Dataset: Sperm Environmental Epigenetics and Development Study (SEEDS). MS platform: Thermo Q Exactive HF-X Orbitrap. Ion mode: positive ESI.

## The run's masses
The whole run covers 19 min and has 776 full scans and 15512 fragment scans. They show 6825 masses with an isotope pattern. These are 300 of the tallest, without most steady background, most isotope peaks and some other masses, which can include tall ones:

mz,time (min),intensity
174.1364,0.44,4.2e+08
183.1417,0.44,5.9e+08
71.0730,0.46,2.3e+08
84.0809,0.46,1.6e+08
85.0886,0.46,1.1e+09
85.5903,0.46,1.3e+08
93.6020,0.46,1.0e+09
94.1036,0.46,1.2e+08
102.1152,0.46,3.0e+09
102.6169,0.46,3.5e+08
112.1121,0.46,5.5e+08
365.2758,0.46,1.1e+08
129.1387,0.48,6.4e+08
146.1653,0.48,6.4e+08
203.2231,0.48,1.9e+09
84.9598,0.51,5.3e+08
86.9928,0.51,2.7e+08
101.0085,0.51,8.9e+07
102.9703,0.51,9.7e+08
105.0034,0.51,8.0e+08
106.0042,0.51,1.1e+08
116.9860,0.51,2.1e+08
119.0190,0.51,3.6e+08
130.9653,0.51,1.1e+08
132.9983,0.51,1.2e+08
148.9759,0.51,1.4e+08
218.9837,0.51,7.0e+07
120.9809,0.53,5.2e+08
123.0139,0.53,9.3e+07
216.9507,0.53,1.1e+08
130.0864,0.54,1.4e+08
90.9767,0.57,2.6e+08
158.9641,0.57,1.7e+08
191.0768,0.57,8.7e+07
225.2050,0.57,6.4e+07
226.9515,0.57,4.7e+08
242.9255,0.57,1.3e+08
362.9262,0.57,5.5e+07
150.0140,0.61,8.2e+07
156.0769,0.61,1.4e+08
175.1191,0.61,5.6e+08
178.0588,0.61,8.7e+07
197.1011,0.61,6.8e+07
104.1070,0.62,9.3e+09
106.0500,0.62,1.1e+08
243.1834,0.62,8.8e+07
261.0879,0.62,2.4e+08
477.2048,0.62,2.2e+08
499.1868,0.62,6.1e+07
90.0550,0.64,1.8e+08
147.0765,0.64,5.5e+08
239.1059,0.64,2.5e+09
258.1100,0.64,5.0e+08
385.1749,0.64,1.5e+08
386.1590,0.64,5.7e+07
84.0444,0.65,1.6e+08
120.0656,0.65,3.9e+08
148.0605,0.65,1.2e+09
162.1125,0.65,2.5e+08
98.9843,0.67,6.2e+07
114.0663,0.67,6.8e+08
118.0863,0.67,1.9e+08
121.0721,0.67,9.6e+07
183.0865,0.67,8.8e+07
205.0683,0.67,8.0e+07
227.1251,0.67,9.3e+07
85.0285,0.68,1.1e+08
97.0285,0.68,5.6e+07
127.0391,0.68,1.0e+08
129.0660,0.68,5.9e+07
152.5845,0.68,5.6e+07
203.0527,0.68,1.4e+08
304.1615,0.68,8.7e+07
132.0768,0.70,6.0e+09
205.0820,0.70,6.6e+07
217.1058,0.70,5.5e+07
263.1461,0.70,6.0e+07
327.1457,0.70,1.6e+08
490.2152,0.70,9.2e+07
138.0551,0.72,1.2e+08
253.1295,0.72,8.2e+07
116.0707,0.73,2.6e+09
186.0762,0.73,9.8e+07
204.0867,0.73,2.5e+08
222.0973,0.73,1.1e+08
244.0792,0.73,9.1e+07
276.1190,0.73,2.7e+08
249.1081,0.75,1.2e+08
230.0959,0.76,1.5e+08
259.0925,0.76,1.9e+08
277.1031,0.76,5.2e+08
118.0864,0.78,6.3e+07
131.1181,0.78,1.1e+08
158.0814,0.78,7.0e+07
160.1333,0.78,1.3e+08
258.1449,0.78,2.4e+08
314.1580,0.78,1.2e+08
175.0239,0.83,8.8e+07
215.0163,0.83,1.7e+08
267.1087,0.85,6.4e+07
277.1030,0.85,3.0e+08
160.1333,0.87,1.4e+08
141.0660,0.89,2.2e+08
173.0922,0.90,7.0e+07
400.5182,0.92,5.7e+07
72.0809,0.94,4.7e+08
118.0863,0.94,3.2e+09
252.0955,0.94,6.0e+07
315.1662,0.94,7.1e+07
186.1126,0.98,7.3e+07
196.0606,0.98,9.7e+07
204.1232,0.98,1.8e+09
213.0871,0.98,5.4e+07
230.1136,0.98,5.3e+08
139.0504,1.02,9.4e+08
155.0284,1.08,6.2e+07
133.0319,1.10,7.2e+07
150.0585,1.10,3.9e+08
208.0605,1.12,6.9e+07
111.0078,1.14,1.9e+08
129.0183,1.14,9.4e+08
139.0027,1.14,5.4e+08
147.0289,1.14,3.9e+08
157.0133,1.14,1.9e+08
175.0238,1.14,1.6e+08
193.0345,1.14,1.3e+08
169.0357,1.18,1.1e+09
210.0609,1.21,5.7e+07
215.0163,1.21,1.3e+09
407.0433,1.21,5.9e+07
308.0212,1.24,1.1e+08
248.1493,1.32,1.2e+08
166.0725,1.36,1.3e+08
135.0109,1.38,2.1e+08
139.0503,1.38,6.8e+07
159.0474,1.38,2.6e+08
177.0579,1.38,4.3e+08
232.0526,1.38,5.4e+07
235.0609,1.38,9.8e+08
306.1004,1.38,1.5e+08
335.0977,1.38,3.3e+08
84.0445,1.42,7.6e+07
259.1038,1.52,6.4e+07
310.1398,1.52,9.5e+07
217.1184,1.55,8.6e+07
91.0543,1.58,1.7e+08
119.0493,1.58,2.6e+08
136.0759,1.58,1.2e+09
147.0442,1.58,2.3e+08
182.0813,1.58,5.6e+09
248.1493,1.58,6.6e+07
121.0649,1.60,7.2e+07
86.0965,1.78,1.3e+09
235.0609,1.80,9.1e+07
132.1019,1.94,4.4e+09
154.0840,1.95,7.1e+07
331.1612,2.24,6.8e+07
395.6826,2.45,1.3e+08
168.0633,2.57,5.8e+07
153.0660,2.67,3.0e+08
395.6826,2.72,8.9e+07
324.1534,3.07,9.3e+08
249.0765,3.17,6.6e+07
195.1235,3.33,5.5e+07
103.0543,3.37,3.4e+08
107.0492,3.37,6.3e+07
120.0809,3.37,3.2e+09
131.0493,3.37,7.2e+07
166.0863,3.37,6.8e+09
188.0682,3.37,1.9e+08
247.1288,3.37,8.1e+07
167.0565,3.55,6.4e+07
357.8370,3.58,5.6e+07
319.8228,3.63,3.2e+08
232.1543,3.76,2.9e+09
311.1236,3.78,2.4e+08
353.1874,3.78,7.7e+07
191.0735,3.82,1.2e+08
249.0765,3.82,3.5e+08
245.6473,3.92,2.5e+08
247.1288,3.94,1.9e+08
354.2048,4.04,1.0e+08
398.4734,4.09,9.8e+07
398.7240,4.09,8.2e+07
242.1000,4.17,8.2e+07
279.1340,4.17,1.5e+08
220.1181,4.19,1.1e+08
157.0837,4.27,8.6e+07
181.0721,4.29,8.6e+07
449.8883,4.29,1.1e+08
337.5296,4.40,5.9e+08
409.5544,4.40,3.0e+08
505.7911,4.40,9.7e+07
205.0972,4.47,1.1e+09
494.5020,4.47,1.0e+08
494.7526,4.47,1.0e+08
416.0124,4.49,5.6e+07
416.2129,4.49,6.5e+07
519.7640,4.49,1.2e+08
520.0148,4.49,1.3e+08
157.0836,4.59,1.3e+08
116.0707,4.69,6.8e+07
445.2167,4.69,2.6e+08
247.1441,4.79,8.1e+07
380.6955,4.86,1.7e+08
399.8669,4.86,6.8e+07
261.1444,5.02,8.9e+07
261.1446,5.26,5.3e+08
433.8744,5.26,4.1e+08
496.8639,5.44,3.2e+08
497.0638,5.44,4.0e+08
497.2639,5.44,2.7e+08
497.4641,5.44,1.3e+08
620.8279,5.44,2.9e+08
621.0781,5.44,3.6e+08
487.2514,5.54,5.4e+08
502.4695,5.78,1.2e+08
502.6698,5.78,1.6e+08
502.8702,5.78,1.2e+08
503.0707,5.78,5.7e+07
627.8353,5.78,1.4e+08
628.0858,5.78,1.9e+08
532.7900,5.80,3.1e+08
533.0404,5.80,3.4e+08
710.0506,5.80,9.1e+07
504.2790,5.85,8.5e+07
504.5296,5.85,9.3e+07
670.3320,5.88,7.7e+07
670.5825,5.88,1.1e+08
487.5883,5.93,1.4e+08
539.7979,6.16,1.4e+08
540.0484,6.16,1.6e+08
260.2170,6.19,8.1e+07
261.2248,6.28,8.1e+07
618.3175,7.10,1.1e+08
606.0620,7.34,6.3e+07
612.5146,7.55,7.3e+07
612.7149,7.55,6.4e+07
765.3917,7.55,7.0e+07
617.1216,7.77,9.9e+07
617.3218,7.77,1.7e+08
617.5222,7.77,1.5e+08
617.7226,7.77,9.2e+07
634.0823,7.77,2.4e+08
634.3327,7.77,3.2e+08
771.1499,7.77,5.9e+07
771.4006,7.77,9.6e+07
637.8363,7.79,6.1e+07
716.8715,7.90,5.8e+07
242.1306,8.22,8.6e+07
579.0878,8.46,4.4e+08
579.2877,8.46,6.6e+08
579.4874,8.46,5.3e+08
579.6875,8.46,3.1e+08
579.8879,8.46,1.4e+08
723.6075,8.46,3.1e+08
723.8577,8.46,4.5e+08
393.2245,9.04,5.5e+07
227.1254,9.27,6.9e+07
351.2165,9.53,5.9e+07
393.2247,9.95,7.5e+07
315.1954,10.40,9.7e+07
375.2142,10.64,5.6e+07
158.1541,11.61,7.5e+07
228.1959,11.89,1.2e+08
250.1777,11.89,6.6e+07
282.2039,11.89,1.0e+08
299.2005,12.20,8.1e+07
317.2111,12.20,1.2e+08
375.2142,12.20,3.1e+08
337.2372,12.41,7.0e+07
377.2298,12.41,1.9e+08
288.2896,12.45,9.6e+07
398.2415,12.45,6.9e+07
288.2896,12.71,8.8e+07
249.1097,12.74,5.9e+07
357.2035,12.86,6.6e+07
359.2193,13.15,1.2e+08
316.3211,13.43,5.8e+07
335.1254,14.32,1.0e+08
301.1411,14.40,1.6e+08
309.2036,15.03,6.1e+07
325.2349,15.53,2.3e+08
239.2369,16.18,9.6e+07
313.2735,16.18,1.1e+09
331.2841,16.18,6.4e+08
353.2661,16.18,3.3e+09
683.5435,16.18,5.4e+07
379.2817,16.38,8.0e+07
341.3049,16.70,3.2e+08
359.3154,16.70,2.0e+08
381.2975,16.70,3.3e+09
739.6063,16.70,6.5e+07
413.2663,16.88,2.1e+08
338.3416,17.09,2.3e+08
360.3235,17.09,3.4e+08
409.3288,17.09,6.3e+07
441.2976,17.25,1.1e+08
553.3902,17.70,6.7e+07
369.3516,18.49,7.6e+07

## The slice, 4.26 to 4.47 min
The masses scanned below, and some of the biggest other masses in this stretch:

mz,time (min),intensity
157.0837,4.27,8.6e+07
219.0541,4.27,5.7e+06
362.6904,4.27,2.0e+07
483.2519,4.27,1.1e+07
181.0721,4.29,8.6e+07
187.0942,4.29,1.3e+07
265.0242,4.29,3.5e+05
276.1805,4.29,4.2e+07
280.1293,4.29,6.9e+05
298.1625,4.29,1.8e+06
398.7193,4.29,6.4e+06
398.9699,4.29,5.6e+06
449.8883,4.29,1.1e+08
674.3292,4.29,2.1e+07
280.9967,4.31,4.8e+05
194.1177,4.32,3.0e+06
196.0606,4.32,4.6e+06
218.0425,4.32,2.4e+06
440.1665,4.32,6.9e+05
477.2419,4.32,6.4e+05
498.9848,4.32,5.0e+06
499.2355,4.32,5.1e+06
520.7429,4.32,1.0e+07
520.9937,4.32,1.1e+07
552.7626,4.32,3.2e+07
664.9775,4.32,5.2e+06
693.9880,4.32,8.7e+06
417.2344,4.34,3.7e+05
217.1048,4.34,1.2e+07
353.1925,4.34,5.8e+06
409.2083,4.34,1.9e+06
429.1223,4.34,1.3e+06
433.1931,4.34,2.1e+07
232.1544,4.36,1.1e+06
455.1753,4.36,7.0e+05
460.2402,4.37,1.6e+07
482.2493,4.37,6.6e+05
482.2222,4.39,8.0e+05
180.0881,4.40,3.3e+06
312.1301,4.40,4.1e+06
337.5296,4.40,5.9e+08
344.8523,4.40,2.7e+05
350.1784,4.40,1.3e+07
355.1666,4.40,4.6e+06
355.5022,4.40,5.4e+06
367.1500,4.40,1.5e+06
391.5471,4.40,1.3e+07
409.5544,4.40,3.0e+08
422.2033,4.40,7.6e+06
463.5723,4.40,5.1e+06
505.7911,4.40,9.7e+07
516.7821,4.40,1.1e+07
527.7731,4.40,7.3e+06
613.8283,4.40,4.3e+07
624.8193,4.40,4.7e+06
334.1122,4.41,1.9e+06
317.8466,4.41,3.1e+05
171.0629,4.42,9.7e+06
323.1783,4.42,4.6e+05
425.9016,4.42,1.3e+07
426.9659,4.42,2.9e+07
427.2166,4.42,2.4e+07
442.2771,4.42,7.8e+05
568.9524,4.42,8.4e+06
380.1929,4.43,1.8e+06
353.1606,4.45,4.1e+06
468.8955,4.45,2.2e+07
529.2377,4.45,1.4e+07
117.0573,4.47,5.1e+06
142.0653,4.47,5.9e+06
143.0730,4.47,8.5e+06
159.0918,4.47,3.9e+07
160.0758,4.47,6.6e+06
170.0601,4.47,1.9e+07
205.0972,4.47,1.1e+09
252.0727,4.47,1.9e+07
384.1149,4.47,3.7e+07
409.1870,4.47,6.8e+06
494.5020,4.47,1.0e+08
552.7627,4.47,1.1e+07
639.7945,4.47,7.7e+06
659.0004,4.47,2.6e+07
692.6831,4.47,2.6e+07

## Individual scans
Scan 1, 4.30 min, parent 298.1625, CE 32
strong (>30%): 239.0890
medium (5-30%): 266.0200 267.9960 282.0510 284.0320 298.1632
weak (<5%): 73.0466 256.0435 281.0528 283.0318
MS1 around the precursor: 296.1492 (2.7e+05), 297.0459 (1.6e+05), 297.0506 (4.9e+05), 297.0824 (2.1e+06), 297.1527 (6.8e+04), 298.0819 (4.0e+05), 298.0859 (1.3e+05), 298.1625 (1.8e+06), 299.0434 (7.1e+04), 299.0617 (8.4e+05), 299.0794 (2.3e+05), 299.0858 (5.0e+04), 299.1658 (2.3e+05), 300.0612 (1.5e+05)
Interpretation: Tentative composition C13H25NNaO5+. Estimated probability 0.51.
Fragment ions:
m/z 298.1632 C13H25NNaO5+ precursor
m/z 239.0890 C10H16NaO5+ loss of C3H9N

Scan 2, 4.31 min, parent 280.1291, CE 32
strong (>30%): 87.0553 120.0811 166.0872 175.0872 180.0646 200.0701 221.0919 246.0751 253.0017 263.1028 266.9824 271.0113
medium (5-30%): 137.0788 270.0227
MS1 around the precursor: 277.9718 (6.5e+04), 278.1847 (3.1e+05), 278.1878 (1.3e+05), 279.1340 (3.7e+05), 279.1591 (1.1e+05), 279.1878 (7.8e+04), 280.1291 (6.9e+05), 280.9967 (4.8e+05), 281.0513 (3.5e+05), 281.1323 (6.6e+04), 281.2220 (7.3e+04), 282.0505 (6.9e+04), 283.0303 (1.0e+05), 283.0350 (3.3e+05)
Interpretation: [M+H]+ of C13H17N3O4; probably asparaginyl-phenylalanine, NC(=O)CC(N)C(=O)NC(Cc1ccccc1)C(=O)O or a near isomer. Estimated probability 0.88.
Fragment ions:
m/z 263.1028 C13H15N2O4+ loss of NH3
m/z 221.0919 C11H13N2O3+ loss of C2H5NO
m/z 200.0701 C12H10NO2+
m/z 175.0872 C10H11N2O+
m/z 166.0872 C9H12NO2+
m/z 120.0811 C8H10N+
m/z 87.0553 C3H7N2O+
Chance of each structure for C13H17N3O4 [M+H]+:
0.47 asparaginyl-phenylalanine, NC(=O)CC(N)C(=O)NC(Cc1ccccc1)C(=O)O
0.53 none of these

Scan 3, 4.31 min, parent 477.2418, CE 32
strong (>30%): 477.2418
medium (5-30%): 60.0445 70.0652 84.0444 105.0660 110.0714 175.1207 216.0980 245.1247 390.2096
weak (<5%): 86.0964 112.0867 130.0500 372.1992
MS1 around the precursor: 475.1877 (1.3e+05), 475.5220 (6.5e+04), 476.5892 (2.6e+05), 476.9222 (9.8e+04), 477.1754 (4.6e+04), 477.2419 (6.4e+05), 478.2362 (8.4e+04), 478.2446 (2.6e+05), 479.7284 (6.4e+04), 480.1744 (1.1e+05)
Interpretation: Small ions: 130.0500 C5H8NO3+, 112.0867 C5H10N3+, 110.0714 C5H8N3+, 105.0660 C3H9N2O2+, 86.0964 C5H12N+, 84.0444 C4H6NO+, 70.0652 C4H8N+, 60.0445 C2H6NO+. Candidate ion formulas, none certain: C17H33N8O8+, score 0.12.

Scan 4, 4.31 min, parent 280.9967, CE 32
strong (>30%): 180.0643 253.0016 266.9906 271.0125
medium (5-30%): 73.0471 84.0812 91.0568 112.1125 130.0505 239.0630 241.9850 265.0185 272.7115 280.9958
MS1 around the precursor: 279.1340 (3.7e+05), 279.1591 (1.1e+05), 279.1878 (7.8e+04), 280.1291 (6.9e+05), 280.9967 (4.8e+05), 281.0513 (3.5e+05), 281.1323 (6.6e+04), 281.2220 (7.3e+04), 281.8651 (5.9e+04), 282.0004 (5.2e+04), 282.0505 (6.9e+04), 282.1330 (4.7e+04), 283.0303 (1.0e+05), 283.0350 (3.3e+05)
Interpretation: Losses from the precursor: CO to 253.0016. The spectrum may be mixed.

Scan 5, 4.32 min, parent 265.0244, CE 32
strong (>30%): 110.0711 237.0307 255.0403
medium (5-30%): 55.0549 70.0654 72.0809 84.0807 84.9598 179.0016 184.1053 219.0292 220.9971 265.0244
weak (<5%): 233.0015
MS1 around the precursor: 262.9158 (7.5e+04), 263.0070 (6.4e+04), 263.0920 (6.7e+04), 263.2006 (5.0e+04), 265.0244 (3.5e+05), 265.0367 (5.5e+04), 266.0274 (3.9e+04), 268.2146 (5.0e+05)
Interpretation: Losses from the precursor: CO to 237.0307. Small ions: 110.0711 C5H8N3+, 70.0654 C4H8N+.

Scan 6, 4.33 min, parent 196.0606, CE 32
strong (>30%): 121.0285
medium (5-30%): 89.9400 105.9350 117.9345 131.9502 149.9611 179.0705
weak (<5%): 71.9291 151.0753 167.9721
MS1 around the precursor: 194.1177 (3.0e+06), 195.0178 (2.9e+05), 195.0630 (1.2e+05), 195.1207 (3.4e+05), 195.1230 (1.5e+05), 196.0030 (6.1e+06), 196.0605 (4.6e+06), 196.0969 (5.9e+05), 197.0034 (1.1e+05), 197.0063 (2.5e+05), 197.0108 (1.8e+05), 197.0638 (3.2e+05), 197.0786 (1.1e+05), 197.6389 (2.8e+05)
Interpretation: Ion formula C9H10NO4+; adduct and structure open. Estimated probability 1.00.
Fragment ions:
m/z 121.0285 C7H5O2+ loss of C2H5NO2

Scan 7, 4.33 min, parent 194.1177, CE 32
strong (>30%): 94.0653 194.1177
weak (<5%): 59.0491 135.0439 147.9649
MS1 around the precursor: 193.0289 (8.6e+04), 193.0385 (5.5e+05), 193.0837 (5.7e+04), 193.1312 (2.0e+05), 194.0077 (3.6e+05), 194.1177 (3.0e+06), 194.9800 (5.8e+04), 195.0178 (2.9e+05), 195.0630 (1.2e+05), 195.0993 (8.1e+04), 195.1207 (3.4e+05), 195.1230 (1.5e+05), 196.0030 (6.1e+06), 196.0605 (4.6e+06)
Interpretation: Ion formula C11H16NO2+; adduct and structure open. Estimated probability 0.99.
Fragment ions:
m/z 194.1177 C11H16NO2+ precursor
m/z 94.0653 C6H8N+

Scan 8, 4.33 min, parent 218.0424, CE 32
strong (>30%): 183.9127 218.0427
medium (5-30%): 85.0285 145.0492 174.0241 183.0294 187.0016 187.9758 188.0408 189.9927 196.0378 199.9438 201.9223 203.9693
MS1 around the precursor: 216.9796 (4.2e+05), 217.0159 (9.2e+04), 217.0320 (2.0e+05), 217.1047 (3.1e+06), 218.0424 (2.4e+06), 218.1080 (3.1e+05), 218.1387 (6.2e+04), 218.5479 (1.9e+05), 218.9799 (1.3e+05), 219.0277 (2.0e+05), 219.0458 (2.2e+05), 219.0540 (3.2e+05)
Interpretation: Ion formula C9H9NNaO4+; adduct and structure open. Another ion of the same compound would help confirm this.

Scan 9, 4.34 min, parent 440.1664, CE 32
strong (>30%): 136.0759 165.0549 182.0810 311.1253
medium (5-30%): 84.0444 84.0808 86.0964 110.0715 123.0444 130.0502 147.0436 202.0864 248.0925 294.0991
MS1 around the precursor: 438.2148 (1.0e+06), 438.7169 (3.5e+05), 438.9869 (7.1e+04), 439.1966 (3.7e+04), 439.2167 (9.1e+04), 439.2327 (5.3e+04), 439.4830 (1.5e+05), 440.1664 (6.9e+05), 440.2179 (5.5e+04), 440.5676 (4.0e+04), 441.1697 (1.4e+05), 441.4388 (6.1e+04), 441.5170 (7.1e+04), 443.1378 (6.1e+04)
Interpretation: C19H26N3O9+; most likely C19H25N3O9 as [M+H]+. No structure assigned. Estimated probability 0.99.
Fragment ions:
m/z 248.0925 C13H14NO4+
m/z 202.0864 C12H12NO2+
m/z 182.0810 C9H12NO3+
m/z 165.0549 C9H9O3+
m/z 147.0436 C9H7O2+
m/z 136.0759 C8H10NO+
m/z 130.0502 C5H8NO3+
m/z 123.0444 C7H7O2+
m/z 110.0715 C5H8N3+
m/z 86.0964 C5H12N+
m/z 84.0808 C5H10N+
m/z 84.0444 C4H6NO+
Chance of each structure for C19H25N3O9 [M+H]+:
0.15 NC(CCC(=O)NC(CCC(=O)NC(Cc1ccc(O)cc1)C(=O)O)C(=O)O)C(=O)O (in silico)
0.03 NC(CCC(=O)NC(CCC(=O)O)C(=O)NC(Cc1ccc(O)cc1)C(=O)O)C(=O)O (in silico)
0.82 none of these

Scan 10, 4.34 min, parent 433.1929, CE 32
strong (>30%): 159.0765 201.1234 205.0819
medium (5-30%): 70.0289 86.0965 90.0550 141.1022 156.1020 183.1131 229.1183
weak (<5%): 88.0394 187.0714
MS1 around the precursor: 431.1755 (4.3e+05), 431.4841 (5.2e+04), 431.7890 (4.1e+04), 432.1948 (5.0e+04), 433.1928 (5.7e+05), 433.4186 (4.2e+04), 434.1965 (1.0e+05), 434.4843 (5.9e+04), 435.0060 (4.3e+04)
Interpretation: C17H29N4O9+; most likely C17H28N4O9 as [M+H]+. No structure assigned. Estimated probability 1.00. Class: Polypeptides.
Fragment ions:
m/z 229.1183 C10H17N2O4+
m/z 205.0819 C7H13N2O5+
m/z 201.1234 C9H17N2O3+
m/z 183.1131 C9H15N2O2+
m/z 159.0765 C6H11N2O3+
m/z 156.1020 C8H14NO2+
m/z 141.1022 C7H13N2O+
m/z 90.0550 C3H8NO2+
m/z 86.0965 C5H12N+
m/z 70.0289 C3H4NO+

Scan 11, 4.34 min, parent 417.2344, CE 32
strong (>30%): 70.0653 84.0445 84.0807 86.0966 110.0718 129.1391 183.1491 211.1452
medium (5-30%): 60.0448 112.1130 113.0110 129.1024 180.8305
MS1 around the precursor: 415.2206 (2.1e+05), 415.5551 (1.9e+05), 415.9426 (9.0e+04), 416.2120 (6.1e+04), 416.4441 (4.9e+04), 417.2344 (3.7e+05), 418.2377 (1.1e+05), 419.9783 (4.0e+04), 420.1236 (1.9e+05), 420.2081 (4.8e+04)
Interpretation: C18H33N4O7+; most likely C18H32N4O7 as [M+H]+. No structure assigned. Estimated probability 0.92. Class: Polypeptides. This scan alone may not settle the call.
Fragment ions:
m/z 211.1452 C11H19N2O2+
m/z 183.1491 C10H19N2O+
m/z 129.1391 C7H17N2+
m/z 129.1024 C6H13N2O+
m/z 113.0110 C4H3NO3+•
m/z 112.1130 C7H14N+
m/z 110.0718 C5H8N3+
m/z 86.0966 C5H12N+
m/z 84.0807 C5H10N+
m/z 84.0445 C4H6NO+
m/z 70.0653 C4H8N+
m/z 60.0448 C2H6NO+
Chance of each structure for C18H32N4O7 [M+H]+:
0.11 CC(C)CC(NC(=O)C1CCCN1)C(=O)NC(CO)C(=O)NC(C(=O)O)C(C)O (in silico)
0.05 CCC(C)C(NC(=O)C1CCCN1)C(=O)NC(CO)C(=O)NC(C(=O)O)C(C)O (in silico)
0.84 none of these

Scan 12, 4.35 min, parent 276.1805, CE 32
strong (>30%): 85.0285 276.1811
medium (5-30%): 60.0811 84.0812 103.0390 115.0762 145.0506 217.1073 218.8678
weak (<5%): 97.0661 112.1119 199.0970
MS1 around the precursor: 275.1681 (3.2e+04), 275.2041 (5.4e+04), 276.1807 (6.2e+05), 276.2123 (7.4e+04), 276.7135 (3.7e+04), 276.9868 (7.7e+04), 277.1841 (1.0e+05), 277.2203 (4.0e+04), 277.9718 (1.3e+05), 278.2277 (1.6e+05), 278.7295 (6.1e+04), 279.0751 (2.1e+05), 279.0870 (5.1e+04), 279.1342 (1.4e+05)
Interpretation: Lipid: CAR 6:0;O (C13H25NO5, [M+H]+).
Fragment ions:
m/z 276.1811 C13H26NO5+ precursor
m/z 217.1073 C10H17O5+ loss of C3H9N
m/z 199.0970 C10H15O4+
m/z 145.0506 C6H9O4+
m/z 115.0762 C6H11O2+
m/z 112.1119 C7H14N+
m/z 103.0390 C4H7O3+
m/z 85.0285 C4H5O2+
m/z 84.0812 C5H10N+
m/z 60.0811 C3H10N+

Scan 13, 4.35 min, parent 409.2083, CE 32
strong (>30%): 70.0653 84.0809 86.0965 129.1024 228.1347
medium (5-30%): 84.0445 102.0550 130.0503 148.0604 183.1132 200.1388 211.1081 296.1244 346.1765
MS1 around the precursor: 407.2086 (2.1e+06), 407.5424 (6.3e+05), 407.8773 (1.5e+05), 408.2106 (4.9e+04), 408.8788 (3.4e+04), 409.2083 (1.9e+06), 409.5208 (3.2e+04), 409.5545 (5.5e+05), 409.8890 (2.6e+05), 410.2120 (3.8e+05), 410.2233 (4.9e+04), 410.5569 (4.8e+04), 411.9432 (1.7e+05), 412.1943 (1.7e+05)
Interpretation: Tentative composition C19H29N4O6+. The call may need more than this one scan. Estimated probability 0.73.
Fragment ions:
m/z 346.1765 C18H24N3O4+ loss of CH5NO2
m/z 296.1244 C13H18N3O5+
m/z 228.1347 C10H18N3O3+
m/z 211.1081 C10H15N2O3+
m/z 200.1388 C9H18N3O2+
m/z 183.1132 C9H15N2O2+
m/z 148.0604 C5H10NO4+
m/z 130.0503 C5H8NO3+
m/z 129.1024 C6H13N2O+
m/z 102.0550 C4H8NO2+
m/z 86.0965 C5H12N+
m/z 84.0809 C5H10N+
m/z 84.0445 C4H6NO+
m/z 70.0653 C4H8N+
Chance of each structure for C19H28N4O6 [M+H]+:
0.06 Asn-Tyr-Ile, CCC(C)C(NC(=O)C(Cc1ccc(O)cc1)NC(=O)C(N)CC(N)=O)C(=O)O
0.04 Asn-Tyr-Leu, CC(C)CC(NC(=O)C(Cc1ccc(O)cc1)NC(=O)C(N)CC(N)=O)C(=O)O
0.90 none of these

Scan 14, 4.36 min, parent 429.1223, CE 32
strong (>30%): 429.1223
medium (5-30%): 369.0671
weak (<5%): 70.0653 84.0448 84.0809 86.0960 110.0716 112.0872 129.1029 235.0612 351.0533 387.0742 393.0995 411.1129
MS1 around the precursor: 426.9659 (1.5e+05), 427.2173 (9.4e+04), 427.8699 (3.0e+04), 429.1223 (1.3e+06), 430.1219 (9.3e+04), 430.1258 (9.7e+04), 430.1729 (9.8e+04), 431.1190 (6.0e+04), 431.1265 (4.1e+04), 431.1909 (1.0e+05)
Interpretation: Formula C21H13FN8O2 ([M+H]+), rings plus double bonds: 19. No structure assigned.
Fragment ions:
m/z 429.1223 C21H14FN8O2+ precursor
m/z 411.1129 C21H12FN8O+ loss of H2O
m/z 235.0612 C13H7N4O+
m/z 84.0448 C4H6NO+

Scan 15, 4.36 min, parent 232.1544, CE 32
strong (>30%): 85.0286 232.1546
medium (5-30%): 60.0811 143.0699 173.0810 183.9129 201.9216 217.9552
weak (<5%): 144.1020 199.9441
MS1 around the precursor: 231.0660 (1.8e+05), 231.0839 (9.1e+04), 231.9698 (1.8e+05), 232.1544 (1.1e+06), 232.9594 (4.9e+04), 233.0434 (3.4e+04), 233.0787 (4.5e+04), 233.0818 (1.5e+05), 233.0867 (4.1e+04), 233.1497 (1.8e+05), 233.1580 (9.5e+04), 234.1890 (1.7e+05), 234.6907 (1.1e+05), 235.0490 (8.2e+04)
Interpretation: Lipid: CAR 4:0 (C11H21NO4, [M+H]+). The spectrum gives chain length, not branching or attachment site.
Fragment ions:
m/z 232.1546 C11H22NO4+ precursor
m/z 173.0810 C8H13O4+ loss of C3H9N
m/z 143.0699 C7H11O3+ loss of C4H11NO
m/z 85.0286 C4H5O2+
m/z 60.0811 C3H10N+

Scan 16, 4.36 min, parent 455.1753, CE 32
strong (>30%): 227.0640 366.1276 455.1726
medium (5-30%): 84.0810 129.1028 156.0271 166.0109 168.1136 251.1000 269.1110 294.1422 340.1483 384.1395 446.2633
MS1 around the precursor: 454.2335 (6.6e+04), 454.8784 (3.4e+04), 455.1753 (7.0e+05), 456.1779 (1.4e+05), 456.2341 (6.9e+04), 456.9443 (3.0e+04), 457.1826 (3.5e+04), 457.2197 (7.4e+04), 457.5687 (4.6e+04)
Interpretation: C17H28N4NaO9+; most likely C17H28N4O9 as [M+Na]+. No structure assigned. Estimated probability 1.00. Class: Polypeptides.
Fragment ions:
m/z 455.1726 C17H28N4NaO9+ precursor
m/z 366.1276 C14H21N3NaO7+ loss of C3H7NO2
m/z 340.1483 C13H23N3NaO6+
m/z 294.1422 C12H21N3NaO4+
m/z 269.1110 C10H18N2NaO5+
m/z 251.1000 C10H16N2NaO4+
m/z 227.0640 C7H12N2NaO5+
m/z 168.1136 C8H14N3O+
m/z 166.0109 C5H5NNaO4+
m/z 156.0271 C4H7NNaO4+
m/z 129.1028 C6H13N2O+
m/z 84.0810 C5H10N+
Chance of each structure for C17H28N4O9 [M+Na]+:
0.10 CC(C)CC(NC(=O)C(N)CC(=O)O)C(=O)NC(CC(=O)O)C(=O)NC(C)C(=O)O (in silico)
0.90 none of these

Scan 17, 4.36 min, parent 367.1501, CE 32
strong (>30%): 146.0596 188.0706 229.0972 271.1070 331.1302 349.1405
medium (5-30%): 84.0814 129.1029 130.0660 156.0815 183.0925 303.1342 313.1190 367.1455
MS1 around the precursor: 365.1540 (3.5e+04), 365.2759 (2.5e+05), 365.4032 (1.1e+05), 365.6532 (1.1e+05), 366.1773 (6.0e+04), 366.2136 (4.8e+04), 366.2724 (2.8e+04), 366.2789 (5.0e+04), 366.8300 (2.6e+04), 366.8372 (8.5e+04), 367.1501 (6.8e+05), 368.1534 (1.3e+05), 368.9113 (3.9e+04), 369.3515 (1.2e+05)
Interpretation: C17H23N2O7+; most likely C17H22N2O7 as [M+H]+. No structure assigned. Estimated probability 0.95.
Fragment ions:
m/z 349.1405 C17H21N2O6+ loss of H2O
m/z 331.1302 C17H19N2O5+ loss of 2 H2O
m/z 313.1190 C17H17N2O4+ loss of 3 H2O
m/z 303.1342 C16H19N2O4+ loss of CH2O2 + H2O
m/z 229.0972 C13H13N2O2+
m/z 188.0706 C11H10NO2+
m/z 183.0925 C12H11N2+
m/z 156.0815 C11H10N+
m/z 146.0596 C9H8NO+
m/z 130.0660 C9H8N+
m/z 129.1029 C6H13N2O+
m/z 84.0814 C5H10N+
Chance of each structure for C17H22N2O7 [M+H]+:
0.10 1-beta-D-Glucopyranosyl-L-tryptophan, NC(Cc1cn(C2OC(CO)C(O)C(O)C2O)c2ccccc12)C(=O)O
0.05 Tryptophan 2-C-mannoside, NC(Cc1c(C2OC(CO)C(O)C(O)C2O)[nH]c2ccccc12)C(=O)O
0.85 none of these

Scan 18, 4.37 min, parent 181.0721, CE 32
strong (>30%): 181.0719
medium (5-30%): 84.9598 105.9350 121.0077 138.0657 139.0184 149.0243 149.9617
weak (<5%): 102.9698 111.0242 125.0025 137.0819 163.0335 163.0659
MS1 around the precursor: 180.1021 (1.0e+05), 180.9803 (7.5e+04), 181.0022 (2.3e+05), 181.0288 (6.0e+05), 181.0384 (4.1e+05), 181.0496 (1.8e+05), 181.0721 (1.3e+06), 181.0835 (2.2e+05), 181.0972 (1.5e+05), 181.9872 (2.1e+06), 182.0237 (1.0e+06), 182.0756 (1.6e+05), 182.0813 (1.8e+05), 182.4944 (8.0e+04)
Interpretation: C7H9N4O2+; most likely C7H8N4O2 as [M+H]+. No structure assigned. The spectrum may be mixed.

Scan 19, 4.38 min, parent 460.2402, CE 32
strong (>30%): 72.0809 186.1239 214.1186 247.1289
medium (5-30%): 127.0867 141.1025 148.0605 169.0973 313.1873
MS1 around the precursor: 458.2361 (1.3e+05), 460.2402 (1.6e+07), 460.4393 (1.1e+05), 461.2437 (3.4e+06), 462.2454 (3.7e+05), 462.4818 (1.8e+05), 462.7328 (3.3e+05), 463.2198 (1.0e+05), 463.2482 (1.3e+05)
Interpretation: C19H34N5O8+; most likely C19H33N5O8 as [M+H]+. No structure assigned. Estimated probability 1.00. Class: Polypeptides.
Fragment ions:
m/z 313.1873 C14H25N4O4+
m/z 247.1289 C10H19N2O5+
m/z 214.1186 C9H16N3O3+
m/z 186.1239 C8H16N3O2+
m/z 169.0973 C8H13N2O2+
m/z 148.0605 C5H10NO4+
m/z 141.1025 C7H13N2O+
m/z 127.0867 C6H11N2O+
m/z 72.0809 C4H10N+
Chance of each structure for C19H33N5O8 [M+H]+:
0.19 CC(C)C(NC(=O)C(N)CC(N)=O)C(=O)NC(C(=O)NC(CCC(=O)O)C(=O)O)C(C)C (in silico)
0.81 none of these

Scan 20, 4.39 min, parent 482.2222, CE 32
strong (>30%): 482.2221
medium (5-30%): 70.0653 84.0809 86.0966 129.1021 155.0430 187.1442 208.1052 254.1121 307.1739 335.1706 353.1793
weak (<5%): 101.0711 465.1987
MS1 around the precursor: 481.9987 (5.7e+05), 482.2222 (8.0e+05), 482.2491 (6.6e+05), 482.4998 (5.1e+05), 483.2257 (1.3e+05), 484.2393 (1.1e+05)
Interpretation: C19H33N5NaO8+; most likely C19H33N5O8 as [M+Na]+. No structure assigned. Estimated probability 0.99.
Fragment ions:
m/z 482.2221 C19H33N5NaO8+ precursor
m/z 353.1793 C14H26N4NaO5+
m/z 335.1706 C15H27O8+
m/z 307.1739 C13H24N4NaO3+
m/z 254.1121 C9H17N3NaO4+
m/z 187.1442 C9H19N2O2+
m/z 155.0430 C4H8N2NaO3+
m/z 129.1021 C6H13N2O+
m/z 101.0711 C4H9N2O+
m/z 86.0966 C5H12N+
m/z 84.0809 C5H10N+
m/z 70.0653 C4H8N+
Chance of each structure for C19H33N5O8 [M+Na]+:
0.18 CC(C)C(NC(=O)C(N)CC(N)=O)C(=O)NC(C(=O)NC(CCC(=O)O)C(=O)O)C(C)C (in silico)
0.82 none of these

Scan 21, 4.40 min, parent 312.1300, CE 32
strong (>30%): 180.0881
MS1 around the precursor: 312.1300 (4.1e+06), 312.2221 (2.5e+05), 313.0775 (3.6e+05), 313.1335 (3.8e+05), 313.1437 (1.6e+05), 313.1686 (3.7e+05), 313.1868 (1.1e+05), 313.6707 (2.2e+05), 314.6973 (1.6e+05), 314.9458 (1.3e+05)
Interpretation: C12H18N5O5+; most likely C12H17N5O5 as [M+H]+. No structure assigned. This scan alone may not settle the call. Estimated probability 0.77.
Fragment ions:
m/z 180.0881 C7H10N5O+
Chance of each structure for C12H17N5O5 [M+H]+:
0.19 N2,N2-Dimethylguanosine, CN(C)c1nc2c(ncn2C2OC(CO)C(O)C2O)c(=O)[nH]1
0.03 CCNc1nc2c(=O)[nH]cnc2n1C1OC(CO)C(O)C1O
0.78 none of these

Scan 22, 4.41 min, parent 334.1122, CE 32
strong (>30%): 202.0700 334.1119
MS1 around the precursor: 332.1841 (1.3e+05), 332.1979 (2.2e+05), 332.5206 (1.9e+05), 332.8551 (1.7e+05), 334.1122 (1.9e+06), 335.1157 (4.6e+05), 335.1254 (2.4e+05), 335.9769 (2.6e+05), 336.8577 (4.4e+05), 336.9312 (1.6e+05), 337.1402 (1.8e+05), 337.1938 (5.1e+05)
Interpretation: Tentative composition C12H17N5NaO5+. Estimated probability 0.52.
Fragment ions:
m/z 334.1119 C12H17N5NaO5+ precursor
m/z 202.0700 C7H9N5NaO+
Chance of each structure for C12H17N5O5 [M+Na]+:
0.16 N2,N2-Dimethylguanosine, CN(C)c1nc2c(ncn2C2OC(CO)C(O)C2O)c(=O)[nH]1
0.05 CCNc1nc2c(ncn2C2OC(CO)C(O)C2O)c(=O)[nH]1
0.79 none of these

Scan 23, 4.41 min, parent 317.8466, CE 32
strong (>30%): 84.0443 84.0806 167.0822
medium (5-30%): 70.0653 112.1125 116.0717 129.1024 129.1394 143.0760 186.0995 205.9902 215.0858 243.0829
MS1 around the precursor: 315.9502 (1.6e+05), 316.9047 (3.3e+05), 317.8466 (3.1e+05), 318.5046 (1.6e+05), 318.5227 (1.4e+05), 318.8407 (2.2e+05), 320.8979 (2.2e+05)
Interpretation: Small ions: 112.1125 C7H14N+, 84.0806 C5H10N+, 84.0443 C4H6NO+, 70.0653 C4H8N+.

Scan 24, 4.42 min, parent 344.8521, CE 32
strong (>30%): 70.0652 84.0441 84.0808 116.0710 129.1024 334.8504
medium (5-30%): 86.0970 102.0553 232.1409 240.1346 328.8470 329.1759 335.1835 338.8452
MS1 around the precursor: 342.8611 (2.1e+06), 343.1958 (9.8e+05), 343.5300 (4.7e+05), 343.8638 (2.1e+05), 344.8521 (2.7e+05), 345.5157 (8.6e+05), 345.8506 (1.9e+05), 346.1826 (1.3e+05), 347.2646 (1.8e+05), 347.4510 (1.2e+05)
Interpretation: Small ions: 129.1024 C6H13N2O+, 116.0710 C5H10NO2+, 102.0553 C4H8NO2+, 86.0970 C5H12N+, 84.0808 C5H10N+, 84.0441 C4H6NO+, 70.0652 C4H8N+. The spectrum may be mixed.

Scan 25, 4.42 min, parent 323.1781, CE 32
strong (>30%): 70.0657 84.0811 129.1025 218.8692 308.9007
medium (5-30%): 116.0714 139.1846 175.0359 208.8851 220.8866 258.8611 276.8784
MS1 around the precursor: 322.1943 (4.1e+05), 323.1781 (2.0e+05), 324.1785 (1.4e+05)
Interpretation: Small ions: 129.1025 C6H13N2O+, 84.0811 C5H10N+, 70.0657 C4H8N+.

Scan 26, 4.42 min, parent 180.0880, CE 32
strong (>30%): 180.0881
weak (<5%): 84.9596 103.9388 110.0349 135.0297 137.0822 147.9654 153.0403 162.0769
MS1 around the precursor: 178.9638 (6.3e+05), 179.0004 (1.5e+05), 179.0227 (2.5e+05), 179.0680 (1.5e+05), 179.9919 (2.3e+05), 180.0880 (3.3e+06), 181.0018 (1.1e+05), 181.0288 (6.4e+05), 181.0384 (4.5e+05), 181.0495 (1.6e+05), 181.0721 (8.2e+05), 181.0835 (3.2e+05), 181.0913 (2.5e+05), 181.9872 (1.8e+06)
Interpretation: Appears at about the same time as scan 21, which has this ion among its fragments, so it may be a piece formed before the scan. From this scan alone: [M+H]+ of C7H9N5O; best candidate, uncertain: CN(C)c1nc2nc[nH]c2c(=O)[nH]1. Estimated probability 0.59.
Fragment ions:
m/z 180.0881 C7H10N5O+ precursor
m/z 162.0769 C7H8N5+ loss of H2O
m/z 137.0822 C6H9N4+ loss of HNCO
m/z 135.0297 C5H3N4O+ loss of C2H7N
m/z 110.0349 C4H4N3O+ loss of C3H6N2
Chance of each structure for C7H9N5O [M+H]+:
0.59 CN(C)c1nc2nc[nH]c2c(=O)[nH]1
0.04 6-(dimethylamino)-3,7-dihydropurin-2-one, CN(C)c1nc(=O)[nH]c2nc[nH]c12
0.37 none of these

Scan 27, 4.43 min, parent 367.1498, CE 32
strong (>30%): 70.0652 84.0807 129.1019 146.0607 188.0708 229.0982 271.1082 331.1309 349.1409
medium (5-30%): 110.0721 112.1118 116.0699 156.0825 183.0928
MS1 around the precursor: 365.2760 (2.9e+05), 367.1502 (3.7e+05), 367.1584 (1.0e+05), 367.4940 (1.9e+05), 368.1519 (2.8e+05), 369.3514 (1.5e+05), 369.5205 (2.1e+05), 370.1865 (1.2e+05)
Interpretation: Small ions: 129.1019 C6H13N2O+, 112.1118 C7H14N+, 84.0807 C5H10N+, 70.0652 C4H8N+.

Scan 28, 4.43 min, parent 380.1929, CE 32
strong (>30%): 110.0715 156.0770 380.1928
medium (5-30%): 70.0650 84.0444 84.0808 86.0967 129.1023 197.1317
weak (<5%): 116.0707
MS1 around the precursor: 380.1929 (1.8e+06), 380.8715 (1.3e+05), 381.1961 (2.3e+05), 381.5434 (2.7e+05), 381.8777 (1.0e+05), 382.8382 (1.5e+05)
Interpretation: Tentative composition C17H26N5O5+. Estimated probability 0.74.
Fragment ions:
m/z 380.1928 C17H26N5O5+ precursor
m/z 156.0770 C6H10N3O2+
m/z 129.1023 C6H13N2O+
m/z 116.0707 C5H10NO2+
m/z 110.0715 C5H8N3+
m/z 86.0967 C5H12N+
m/z 84.0808 C5H10N+
m/z 84.0444 C4H6NO+
m/z 70.0650 C4H8N+

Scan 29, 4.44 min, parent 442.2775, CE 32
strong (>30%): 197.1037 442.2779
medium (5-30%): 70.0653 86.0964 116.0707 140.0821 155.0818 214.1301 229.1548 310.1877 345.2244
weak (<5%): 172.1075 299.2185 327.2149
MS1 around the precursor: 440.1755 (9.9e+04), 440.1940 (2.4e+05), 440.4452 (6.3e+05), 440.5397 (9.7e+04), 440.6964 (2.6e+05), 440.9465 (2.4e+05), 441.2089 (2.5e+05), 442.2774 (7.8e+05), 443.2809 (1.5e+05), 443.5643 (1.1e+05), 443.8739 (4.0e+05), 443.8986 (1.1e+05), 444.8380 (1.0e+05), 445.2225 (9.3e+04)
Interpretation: C19H36N7O5+; most likely C19H35N7O5 as [M+H]+. No structure assigned. Estimated probability 0.93.
Fragment ions:
m/z 442.2779 C19H36N7O5+ precursor
m/z 345.2244 C14H29N6O4+ loss of C5H7NO
m/z 327.2149 C14H27N6O3+
m/z 310.1877 C14H24N5O3+
m/z 299.2185 C13H27N6O2+
m/z 229.1548 C11H21N2O3+
m/z 214.1301 C8H16N5O2+
m/z 197.1037 C8H13N4O2+
m/z 172.1075 C7H14N3O2+
m/z 155.0818 C7H11N2O2+
m/z 140.0821 C6H10N3O+
m/z 116.0707 C5H10NO2+
m/z 86.0964 C5H12N+
m/z 70.0653 C4H8N+

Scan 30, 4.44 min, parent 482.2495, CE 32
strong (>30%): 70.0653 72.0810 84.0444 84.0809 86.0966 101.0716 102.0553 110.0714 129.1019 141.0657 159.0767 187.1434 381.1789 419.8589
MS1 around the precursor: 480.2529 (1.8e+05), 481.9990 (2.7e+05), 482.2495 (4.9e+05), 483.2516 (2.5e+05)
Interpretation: Small ions: 159.0767 C6H11N2O3+, 141.0657 C6H9N2O2+, 129.1019 C6H13N2O+, 110.0714 C5H8N3+, 102.0553 C4H8NO2+, 101.0716 C4H9N2O+, 86.0966 C5H12N+, 84.0809 C5H10N+, 84.0444 C4H6NO+, 72.0810 C4H10N+, 70.0653 C4H8N+. Candidate ion formulas, none certain: C23H36N3O8+, score 0.13.

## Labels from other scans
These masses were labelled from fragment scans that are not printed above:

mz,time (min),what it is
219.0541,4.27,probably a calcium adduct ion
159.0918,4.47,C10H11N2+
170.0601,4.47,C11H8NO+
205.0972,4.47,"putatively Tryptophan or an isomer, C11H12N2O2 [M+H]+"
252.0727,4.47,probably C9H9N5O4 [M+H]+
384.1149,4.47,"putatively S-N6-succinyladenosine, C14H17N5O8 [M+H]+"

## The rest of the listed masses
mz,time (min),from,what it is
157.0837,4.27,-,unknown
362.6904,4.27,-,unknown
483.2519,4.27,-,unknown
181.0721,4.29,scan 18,probably C7H8N4O2 [M+H]+ (the spectrum may be mixed)
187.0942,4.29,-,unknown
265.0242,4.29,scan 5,unknown
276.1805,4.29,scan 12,"CAR 6:0;O, C13H25NO5 [M+H]+"
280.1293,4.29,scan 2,"likely asparaginyl-phenylalanine or an isomer, C13H17N3O4 [M+H]+"
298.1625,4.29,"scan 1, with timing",probably [M+Na]+ of the molecule that gives 276.1805 (CAR 6:0;O)
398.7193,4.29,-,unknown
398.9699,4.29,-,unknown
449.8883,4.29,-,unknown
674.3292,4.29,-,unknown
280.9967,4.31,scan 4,unknown
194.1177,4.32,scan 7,C11H16NO2+
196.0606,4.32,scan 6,C9H10NO4+
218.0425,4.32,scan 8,probably C9H9NNaO4+
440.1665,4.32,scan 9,probably C19H25N3O9 [M+H]+
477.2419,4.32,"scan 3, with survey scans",probably an isotope peak of 476.9080
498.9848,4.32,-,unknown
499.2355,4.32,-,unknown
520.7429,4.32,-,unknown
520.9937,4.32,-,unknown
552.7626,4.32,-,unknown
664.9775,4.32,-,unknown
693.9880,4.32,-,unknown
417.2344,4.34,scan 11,probably C18H32N4O7 [M+H]+
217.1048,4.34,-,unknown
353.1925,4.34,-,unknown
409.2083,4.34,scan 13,tentatively C19H29N4O6+
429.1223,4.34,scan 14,probably C21H13FN8O2 [M+H]+
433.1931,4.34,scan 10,probably C17H28N4O9 [M+H]+
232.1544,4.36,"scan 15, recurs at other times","CAR 4:0, C11H21NO4 [M+H]+ (perhaps background, or a peak's tail)"
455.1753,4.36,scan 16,probably C17H28N4O9 [M+Na]+
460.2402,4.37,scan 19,probably C19H33N5O8 [M+H]+
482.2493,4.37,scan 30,unknown
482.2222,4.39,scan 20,probably C19H33N5O8 [M+Na]+
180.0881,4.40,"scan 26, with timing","tentatively CN(C)c1nc2nc[nH]c2c(=O)[nH]1, C7H9N5O [M+H]+, though it may just be an in-source fragment of the molecule that gives 312.1301 (C12H17N5O5)"
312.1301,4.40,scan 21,probably C12H17N5O5 [M+H]+
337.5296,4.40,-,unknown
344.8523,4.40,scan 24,unknown
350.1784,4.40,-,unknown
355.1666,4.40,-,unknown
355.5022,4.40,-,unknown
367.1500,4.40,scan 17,probably C17H22N2O7 [M+H]+
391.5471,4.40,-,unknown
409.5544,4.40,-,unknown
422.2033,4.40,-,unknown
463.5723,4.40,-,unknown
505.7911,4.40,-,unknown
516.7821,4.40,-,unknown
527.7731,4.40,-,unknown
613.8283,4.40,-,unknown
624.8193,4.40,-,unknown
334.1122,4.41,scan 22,tentatively C12H17N5NaO5+
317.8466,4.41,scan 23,unknown
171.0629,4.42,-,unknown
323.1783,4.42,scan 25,unknown
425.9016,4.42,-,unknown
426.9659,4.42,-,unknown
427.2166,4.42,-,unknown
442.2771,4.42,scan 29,probably C19H35N7O5 [M+H]+
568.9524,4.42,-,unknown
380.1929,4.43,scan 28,tentatively C17H26N5O5+
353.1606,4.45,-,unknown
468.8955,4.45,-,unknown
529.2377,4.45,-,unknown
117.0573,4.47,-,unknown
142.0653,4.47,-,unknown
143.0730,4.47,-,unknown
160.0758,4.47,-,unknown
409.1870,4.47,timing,probably [2M+H]+ of the molecule that gives 205.0972 (putatively Tryptophan or an isomer)
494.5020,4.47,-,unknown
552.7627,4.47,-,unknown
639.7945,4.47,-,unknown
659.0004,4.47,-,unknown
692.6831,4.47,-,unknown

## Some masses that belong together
- At 4.29 min, 2 masses probably come from one molecule, CAR 6:0;O (C13H25NO5): 276.1805 [M+H]+ and 298.1625 [M+Na]+.
- At 4.47 min, 2 masses probably come from one molecule, putatively Tryptophan or an isomer (C11H12N2O2): 205.0972 [M+H]+ and 409.1870 [2M+H]+.